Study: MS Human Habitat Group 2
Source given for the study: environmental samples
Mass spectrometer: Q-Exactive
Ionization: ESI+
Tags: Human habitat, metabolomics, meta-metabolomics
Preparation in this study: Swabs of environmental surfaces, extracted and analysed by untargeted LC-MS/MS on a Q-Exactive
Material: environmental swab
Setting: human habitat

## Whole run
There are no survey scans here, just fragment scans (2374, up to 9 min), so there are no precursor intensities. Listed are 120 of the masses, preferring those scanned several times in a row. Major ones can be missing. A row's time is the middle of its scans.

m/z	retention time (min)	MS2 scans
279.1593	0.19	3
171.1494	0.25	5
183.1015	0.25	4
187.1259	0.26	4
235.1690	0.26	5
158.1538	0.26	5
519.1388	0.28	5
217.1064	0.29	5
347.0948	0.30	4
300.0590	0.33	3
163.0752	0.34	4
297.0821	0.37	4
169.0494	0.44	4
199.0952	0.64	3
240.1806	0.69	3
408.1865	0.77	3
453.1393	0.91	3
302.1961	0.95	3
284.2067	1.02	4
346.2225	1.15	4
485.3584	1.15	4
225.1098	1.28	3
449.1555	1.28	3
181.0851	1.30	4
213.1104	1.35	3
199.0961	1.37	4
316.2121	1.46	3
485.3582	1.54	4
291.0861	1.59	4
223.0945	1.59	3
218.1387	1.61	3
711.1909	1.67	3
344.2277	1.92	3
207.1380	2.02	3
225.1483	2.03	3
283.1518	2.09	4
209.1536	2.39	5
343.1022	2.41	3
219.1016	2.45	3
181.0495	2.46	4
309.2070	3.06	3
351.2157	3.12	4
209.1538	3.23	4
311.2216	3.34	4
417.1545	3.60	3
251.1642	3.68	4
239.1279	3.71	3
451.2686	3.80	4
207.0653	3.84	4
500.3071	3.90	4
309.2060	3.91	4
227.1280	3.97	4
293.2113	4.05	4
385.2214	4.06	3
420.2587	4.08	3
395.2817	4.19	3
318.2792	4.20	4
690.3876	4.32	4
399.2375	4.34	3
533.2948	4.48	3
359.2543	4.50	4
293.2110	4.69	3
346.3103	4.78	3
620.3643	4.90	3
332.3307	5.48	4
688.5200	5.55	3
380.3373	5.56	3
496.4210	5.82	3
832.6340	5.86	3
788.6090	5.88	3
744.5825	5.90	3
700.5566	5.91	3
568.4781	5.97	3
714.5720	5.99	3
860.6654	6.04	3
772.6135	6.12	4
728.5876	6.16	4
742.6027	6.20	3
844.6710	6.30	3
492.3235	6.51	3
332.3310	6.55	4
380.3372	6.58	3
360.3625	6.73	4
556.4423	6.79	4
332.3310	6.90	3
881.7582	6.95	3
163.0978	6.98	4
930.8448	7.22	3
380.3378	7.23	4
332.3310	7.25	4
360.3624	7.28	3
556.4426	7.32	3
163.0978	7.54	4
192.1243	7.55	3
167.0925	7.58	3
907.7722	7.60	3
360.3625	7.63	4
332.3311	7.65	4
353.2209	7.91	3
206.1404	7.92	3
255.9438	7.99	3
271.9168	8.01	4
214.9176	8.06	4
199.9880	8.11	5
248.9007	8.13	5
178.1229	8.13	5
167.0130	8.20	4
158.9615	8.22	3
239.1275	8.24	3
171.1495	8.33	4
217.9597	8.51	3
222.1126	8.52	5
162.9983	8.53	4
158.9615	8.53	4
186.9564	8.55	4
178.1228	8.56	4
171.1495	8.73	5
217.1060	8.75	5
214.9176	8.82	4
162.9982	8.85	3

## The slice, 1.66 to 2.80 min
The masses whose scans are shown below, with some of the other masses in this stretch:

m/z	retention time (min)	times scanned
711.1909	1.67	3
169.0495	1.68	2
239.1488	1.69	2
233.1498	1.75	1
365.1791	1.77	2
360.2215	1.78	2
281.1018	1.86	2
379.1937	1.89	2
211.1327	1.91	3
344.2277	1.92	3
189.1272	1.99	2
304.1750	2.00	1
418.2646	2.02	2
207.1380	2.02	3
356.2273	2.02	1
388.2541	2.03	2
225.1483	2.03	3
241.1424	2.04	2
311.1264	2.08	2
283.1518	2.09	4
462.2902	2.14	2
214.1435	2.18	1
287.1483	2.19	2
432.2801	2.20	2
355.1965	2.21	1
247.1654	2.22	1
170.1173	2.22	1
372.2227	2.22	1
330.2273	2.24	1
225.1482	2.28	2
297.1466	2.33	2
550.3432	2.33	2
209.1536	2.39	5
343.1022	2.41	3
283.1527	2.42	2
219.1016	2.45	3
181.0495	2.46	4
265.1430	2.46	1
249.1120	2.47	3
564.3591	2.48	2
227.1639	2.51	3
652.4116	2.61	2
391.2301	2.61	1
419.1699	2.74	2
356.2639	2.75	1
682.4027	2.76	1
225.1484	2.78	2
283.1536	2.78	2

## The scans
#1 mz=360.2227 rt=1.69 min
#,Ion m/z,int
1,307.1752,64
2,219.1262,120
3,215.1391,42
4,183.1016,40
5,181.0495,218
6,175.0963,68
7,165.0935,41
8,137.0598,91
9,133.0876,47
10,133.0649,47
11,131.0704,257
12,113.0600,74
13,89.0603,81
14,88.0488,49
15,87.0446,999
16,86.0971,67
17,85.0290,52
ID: Low-mass fragments fit 131.0704 C6H11O3+, 113.0600 C6H9O2+, 89.0603 C4H9O2+, 87.0446 C4H7O2+, 86.0971 C5H12N+, 85.0290 C4H5O2+.

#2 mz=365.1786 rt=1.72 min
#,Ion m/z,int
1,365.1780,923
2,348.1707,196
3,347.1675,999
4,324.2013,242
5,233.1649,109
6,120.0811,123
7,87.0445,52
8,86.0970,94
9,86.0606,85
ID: Low-mass fragments fit 120.0811 C8H10N+, 87.0445 C4H7O2+, 86.0970 C5H12N+, 86.0606 C4H8NO+.

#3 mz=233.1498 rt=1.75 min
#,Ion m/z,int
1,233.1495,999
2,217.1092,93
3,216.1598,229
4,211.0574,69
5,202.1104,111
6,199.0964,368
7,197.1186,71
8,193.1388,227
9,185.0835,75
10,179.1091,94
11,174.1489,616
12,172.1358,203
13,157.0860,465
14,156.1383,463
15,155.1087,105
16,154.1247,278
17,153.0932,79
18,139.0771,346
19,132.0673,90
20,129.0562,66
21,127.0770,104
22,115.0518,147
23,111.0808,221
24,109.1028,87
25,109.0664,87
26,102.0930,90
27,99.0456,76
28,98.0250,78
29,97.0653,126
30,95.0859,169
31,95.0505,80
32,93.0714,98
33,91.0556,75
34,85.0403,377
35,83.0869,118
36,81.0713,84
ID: Composition C10H21N2O4+; not identified further. This scan alone may not settle the call.

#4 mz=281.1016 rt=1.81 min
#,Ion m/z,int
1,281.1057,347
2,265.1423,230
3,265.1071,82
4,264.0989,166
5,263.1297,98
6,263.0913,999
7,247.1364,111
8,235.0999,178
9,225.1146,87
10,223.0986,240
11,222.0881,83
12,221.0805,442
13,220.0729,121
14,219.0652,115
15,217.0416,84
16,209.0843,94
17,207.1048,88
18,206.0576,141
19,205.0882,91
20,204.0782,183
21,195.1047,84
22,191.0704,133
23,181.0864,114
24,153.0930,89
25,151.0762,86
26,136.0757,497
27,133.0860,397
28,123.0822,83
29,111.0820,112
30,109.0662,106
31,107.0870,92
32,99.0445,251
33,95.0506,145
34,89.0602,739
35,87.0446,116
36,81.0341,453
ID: Ion C14H17O6+, likely [M+H]+ of C14H16O6; structure open. Confidence 0.81.
Peak assignments: 81.0341 C5H5O+; 87.0446 C4H7O2+ (loss of C10H10O4); 89.0602 C4H9O2+ (loss of C10H8O4); 99.0445 C5H7O2+ (loss of C9H10O4); 151.0762 C9H11O2+ (loss of C5H6O4); 181.0864 C10H13O3+ (loss of C4H4O3); 191.0704 C11H11O3+ (loss of C3H6O3); 204.0782 C12H12O3+•; 206.0576 C11H10O4+•; 219.0652 C12H11O4+ (loss of C2H6O2); 220.0729 C12H12O4+•; 221.0805 C12H13O4+ (loss of C2H4O2); 263.0913 C14H15O5+ (loss of H2O); 264.0989 C14H16O5+•; 281.1057 C14H17O6+ precursor

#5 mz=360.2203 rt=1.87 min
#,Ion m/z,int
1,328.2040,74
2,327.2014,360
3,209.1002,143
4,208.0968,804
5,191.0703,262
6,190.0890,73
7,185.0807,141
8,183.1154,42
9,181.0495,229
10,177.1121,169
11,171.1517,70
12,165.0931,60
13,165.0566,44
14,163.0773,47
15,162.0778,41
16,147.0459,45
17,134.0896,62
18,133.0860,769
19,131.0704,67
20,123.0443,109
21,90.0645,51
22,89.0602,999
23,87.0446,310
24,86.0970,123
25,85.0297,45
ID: Low-mass fragments fit 131.0704 C6H11O3+, 123.0443 C7H7O2+, 89.0602 C4H9O2+, 87.0446 C4H7O2+, 86.0970 C5H12N+. Often a marker: 89.0602 (polyethylene glycol unit); isomers are possible. Tentative formulas, best first: C18H34NO4S+, score 0.49.

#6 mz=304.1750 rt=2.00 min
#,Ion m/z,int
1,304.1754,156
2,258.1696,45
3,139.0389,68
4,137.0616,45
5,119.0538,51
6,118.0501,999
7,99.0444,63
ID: Tentative composition C14H26NO6+. Confidence 0.71.
Peak assignments: 99.0444 C5H7O2+; 118.0501 C4H8NO3+ (loss of C10H18O3); 139.0389 C7H7O3+; 258.1696 C13H24NO4+ (loss of CH2O2); 304.1754 C14H26NO6+ precursor

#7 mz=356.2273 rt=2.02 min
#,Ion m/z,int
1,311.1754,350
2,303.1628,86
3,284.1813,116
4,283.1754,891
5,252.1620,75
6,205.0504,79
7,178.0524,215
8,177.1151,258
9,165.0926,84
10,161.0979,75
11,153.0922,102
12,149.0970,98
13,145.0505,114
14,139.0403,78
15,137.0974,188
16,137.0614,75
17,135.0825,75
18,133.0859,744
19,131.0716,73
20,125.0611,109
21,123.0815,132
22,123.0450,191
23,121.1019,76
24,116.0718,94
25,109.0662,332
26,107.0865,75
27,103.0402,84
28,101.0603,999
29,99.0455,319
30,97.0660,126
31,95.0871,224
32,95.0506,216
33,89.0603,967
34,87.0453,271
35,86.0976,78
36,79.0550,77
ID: Tentative composition C15H34NO8+. This scan alone may not settle the call. Confidence 0.81.
Peak assignments: 79.0550 C6H7+; 89.0603 C4H9O2+; 101.0603 C5H9O2+; 107.0865 C8H11+; 121.1019 C9H13+; 123.0450 C7H7O2+; 123.0815 C8H11O+; 145.0505 C6H9O4+; 149.0970 C10H13O+; 153.0922 C9H13O2+; 177.1151 C11H15NO+•; 283.1754 C12H27O7+ (loss of C3H7NO)

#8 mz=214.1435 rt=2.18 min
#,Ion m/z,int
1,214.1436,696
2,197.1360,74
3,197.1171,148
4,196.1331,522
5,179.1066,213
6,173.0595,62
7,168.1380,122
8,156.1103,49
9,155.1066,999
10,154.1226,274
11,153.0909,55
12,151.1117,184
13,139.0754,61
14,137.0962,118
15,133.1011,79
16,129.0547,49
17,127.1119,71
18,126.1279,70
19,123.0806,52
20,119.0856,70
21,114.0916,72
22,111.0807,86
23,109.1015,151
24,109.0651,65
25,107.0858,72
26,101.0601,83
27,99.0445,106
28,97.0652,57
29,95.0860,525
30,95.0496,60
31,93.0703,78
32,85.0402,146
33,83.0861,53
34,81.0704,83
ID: Composition C11H20NO3+; not identified further. Confidence 0.94.
Peak assignments: 81.0704 C6H9+ (loss of C5H11NO3); 83.0861 C6H11+ (loss of C5H9NO3); 93.0703 C7H9+ (loss of C4H11NO3); 95.0496 C6H7O+ (loss of C5H13NO2); 95.0860 C7H11+ (loss of C4H9NO3); 97.0652 C6H9O+ (loss of C5H11NO2); 99.0445 C5H7O2+ (loss of C6H13NO); 101.0601 C5H9O2+ (loss of C6H11NO); 107.0858 C8H11+ (loss of C3H9NO3); 109.0651 C7H9O+ (loss of C4H11NO2); 109.1015 C8H13+ (loss of C3H7NO3); 111.0807 C7H11O+ (loss of C4H9NO2); 114.0916 C6H12NO+ (loss of C5H8O2); 119.0856 C9H11+; 123.0806 C8H11O+ (loss of C3H9NO2); 126.1279 C8H16N+ (loss of C3H4O3); 127.1119 C8H15O+ (loss of C3H5NO2); 129.0547 C6H9O3+ (loss of C5H11N); 137.0962 C9H13O+ (loss of C2H7NO2); 139.0754 C8H11O2+ (loss of C3H9NO); 151.1117 C10H15O+ (loss of CH5NO2); 153.0909 C9H13O2+ (loss of C2H7NO); 154.1226 C9H16NO+ (loss of C2H4O2); 155.1066 C9H15O2+ (loss of C2H5NO); 168.1380 C10H18NO+ (loss of CH2O2); 179.1066 C11H15O2+ (loss of H2O + NH3); 196.1331 C11H18NO2+ (loss of H2O); 197.1171 C11H17O3+ (loss of NH3); 214.1436 C11H20NO3+ precursor

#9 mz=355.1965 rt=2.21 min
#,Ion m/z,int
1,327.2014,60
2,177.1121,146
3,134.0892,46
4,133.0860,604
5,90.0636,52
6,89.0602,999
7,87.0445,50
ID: Composition C15H31O9+; not identified further. Another ion of the same compound would help confirm this. Confidence 0.90.
Peak assignments: 87.0445 C4H7O2+; 89.0602 C4H9O2+; 177.1121 C8H17O4+ (loss of C7H14O5); 327.2014 C14H31O8+ (loss of CO)

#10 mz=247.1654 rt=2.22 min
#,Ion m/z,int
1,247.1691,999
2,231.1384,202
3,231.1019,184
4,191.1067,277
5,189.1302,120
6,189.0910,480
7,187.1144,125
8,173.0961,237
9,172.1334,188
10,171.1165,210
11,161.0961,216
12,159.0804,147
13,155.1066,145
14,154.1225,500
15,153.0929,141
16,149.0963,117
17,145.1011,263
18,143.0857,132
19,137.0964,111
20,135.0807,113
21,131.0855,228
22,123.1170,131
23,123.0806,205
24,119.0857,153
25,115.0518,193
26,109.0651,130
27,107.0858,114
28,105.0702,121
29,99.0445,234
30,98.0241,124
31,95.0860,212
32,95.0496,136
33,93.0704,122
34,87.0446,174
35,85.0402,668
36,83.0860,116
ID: Neutral losses: C2H5NO2 to 172.1334. Low-mass fragments fit 172.1334 C9H18NO2+, 137.0964 C9H13O+, 123.1170 C9H15+, 123.0806 C8H11O+, 109.0651 C7H9O+, 107.0858 C8H11+, 99.0445 C5H7O2+, 95.0860 C7H11+, 95.0496 C6H7O+, 93.0704 C7H9+, 87.0446 C4H7O2+, 85.0402 C3H5N2O+, 83.0860 C6H11+.

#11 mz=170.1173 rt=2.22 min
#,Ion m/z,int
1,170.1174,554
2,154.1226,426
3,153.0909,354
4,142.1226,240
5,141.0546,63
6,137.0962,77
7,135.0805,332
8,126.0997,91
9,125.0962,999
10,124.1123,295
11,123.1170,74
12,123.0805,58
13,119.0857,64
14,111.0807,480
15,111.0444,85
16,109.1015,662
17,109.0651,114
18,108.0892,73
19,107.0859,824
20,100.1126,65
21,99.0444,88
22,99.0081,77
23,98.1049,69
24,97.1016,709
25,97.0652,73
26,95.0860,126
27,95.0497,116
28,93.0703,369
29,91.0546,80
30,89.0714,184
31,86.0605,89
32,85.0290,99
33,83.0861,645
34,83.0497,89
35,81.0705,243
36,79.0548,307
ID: Ion C9H16NO2+, likely [M+H]+ of C9H15NO2; structure open. Confidence 0.76.
Peak assignments: 79.0548 C6H7+ (loss of C3H9NO2); 81.0705 C6H9+ (loss of C3H7NO2); 83.0497 C5H7O+ (loss of C4H9NO); 83.0861 C6H11+ (loss of C3H5NO2); 85.0290 C4H5O2+ (loss of C5H11N); 86.0605 C4H8NO+ (loss of C5H8O); 91.0546 C7H7+; 93.0703 C7H9+ (loss of C2H7NO2); 95.0497 C6H7O+ (loss of C3H9NO); 95.0860 C7H11+ (loss of C2H5NO2); 97.0652 C6H9O+ (loss of C3H7NO); 97.1016 C7H13+ (loss of C2H3NO2); 99.0444 C5H7O2+ (loss of C4H9N); 100.1126 C6H14N+ (loss of C3H2O2); 107.0859 C8H11+ (loss of CH5NO2); 109.0651 C7H9O+ (loss of C2H7NO); 109.1015 C8H13+ (loss of CH3NO2); 111.0444 C6H7O2+ (loss of C3H9N); 111.0807 C7H11O+ (loss of C2H5NO); 123.0805 C8H11O+ (loss of CH5NO); 124.1123 C8H14N+ (loss of CH2O2); 125.0962 C8H13O+ (loss of CH3NO); 135.0805 C9H11O+ (loss of H2O + NH3); 142.1226 C8H16NO+ (loss of CO); 153.0909 C9H13O2+ (loss of NH3); 170.1174 C9H16NO2+ precursor

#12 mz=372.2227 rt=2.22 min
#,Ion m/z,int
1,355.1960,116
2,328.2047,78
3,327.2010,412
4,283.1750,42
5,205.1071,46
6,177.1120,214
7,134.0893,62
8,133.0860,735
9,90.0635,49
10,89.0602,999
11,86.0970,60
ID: Composition C15H34NO9+; not identified further. Confidence 0.97.
Peak assignments: 89.0602 C4H9O2+; 177.1120 C8H17O4+ (loss of C7H17NO5); 283.1750 C12H27O7+ (loss of C3H7NO2); 327.2010 C14H31O8+ (loss of CH3NO); 355.1960 C15H31O9+ (loss of NH3)

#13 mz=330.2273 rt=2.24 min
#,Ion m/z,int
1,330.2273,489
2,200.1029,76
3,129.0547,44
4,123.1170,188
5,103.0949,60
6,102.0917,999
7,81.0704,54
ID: Ion C17H32NO5+, likely [M+H]+ of C17H31NO5; structure open. Confidence 0.90.
Peak assignments: 81.0704 C6H9+; 102.0917 C5H12NO+; 123.1170 C9H15+; 129.0547 C6H9O3+; 330.2273 C17H32NO5+ precursor
Ranked candidates for C17H31NO5 [M+H]+: CCOC(=O)CCC(=O)OC1CC(C)(C)N(CCO)C(C)(C)C1 (in silico) 0.20; CCOC(=O)CCC(=O)OC(C)N1C(C)(C)CC(O)CC1(C)C 0.03; other 0.77

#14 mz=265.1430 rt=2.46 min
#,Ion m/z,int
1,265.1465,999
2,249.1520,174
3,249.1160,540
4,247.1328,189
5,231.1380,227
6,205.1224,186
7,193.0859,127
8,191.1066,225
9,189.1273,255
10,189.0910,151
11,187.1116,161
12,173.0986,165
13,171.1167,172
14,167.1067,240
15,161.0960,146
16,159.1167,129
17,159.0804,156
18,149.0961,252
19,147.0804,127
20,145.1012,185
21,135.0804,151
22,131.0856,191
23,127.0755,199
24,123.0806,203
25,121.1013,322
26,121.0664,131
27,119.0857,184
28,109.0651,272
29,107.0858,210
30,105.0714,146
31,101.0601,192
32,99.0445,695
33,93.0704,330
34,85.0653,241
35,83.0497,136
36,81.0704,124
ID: Neutral losses: H2O to 247.1328, C2H4O2 to 205.1224, C6H10O4 to 119.0857. Low-mass fragments fit 171.1167 C13H15+, 159.1167 C12H15+, 145.1012 C11H13+, 135.0804 C9H11O+, 131.0856 C10H11+, 127.0755 C7H11O2+, 123.0806 C8H11O+, 121.1013 C9H13+, 119.0857 C9H11+, 109.0651 C7H9O+, 107.0858 C8H11+, 101.0601 C5H9O2+, 99.0445 C5H7O2+, 93.0704 C7H9+, 85.0653 C5H9O+, 83.0497 C5H7O+, 81.0704 C6H9+.

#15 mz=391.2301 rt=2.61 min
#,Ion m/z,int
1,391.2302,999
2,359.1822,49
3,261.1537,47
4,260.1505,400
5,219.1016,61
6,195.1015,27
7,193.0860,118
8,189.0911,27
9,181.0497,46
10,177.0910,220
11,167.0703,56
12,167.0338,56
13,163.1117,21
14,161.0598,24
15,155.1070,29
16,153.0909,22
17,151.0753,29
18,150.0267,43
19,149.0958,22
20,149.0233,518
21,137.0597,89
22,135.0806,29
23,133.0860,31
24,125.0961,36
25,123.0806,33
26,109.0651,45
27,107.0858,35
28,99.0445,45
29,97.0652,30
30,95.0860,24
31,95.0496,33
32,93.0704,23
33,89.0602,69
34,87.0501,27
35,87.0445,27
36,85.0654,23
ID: Tentative composition C17H36NaO8+. Another ion of the same compound would help confirm this.

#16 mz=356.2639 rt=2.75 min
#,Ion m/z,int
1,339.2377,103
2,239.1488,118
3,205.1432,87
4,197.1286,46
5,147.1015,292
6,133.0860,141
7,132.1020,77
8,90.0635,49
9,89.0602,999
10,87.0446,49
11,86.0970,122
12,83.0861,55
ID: [M+NH4]+ of C16H34O7; a weak lead is OCCOCCOCCCCOCCCCOCCOCCO or something close to it. Confidence 0.50.
Peak assignments: 83.0861 C6H11+; 87.0446 C4H7O2+; 89.0602 C4H9O2+; 147.1015 C7H15O3+; 239.1488 C10H23O6+ (loss of C6H15NO); 339.2377 C16H35O7+ (loss of NH3)

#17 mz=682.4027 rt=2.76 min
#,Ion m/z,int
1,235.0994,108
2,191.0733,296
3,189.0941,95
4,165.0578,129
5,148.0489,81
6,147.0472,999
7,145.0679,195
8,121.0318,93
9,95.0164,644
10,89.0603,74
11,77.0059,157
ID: Tentative composition C29H62NO16+. The selected precursor is its M+2 isotope peak.

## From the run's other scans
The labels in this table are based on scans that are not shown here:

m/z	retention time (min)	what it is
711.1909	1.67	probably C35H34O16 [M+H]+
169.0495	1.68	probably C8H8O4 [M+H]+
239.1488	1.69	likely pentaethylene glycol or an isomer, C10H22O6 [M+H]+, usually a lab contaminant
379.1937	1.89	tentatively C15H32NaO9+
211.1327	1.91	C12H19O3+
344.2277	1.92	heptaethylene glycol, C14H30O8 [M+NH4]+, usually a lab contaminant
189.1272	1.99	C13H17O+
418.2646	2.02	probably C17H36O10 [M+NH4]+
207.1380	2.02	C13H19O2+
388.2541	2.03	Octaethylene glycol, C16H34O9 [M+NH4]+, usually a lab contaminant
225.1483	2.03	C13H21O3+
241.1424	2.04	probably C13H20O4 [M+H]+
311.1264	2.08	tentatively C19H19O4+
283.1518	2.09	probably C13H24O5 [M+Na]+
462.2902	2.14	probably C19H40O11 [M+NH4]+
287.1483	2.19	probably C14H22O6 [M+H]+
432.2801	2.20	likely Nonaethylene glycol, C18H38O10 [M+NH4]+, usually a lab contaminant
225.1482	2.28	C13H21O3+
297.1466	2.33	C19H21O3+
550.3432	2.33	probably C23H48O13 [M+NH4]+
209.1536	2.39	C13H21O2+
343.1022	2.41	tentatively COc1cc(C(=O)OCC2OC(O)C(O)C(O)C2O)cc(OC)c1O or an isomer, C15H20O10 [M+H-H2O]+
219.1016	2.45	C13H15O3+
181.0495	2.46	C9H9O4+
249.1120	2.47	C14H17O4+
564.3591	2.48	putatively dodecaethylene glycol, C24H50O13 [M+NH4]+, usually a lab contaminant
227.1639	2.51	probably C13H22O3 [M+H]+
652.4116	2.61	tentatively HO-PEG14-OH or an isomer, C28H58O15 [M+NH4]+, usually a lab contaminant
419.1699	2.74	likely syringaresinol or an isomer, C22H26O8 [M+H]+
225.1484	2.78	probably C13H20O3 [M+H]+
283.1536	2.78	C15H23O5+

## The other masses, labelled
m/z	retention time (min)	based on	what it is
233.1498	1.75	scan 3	probably C10H21N2O4+
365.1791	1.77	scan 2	unknown
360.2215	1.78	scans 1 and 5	unknown
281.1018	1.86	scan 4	probably C14H16O6 [M+H]+
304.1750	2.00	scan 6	tentatively C14H26NO6+
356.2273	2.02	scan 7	tentatively C15H34NO8+, in a PEG-type series, so probably a contaminant
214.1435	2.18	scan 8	C11H20NO3+
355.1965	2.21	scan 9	probably C15H31O9+
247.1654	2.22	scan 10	unknown
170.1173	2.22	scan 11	probably C9H15NO2 [M+H]+
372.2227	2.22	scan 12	C15H34NO9+, in a PEG-type series, so probably a contaminant
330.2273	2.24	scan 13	probably C17H31NO5 [M+H]+
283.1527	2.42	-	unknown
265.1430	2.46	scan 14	unknown
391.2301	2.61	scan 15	tentatively C17H36NaO8+
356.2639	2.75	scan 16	tentatively OCCOCCOCCCCOCCCCOCCOCCO or an isomer, C16H34O7 [M+NH4]+, usually a lab contaminant
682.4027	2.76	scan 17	perhaps an isotope peak of C29H62NO16+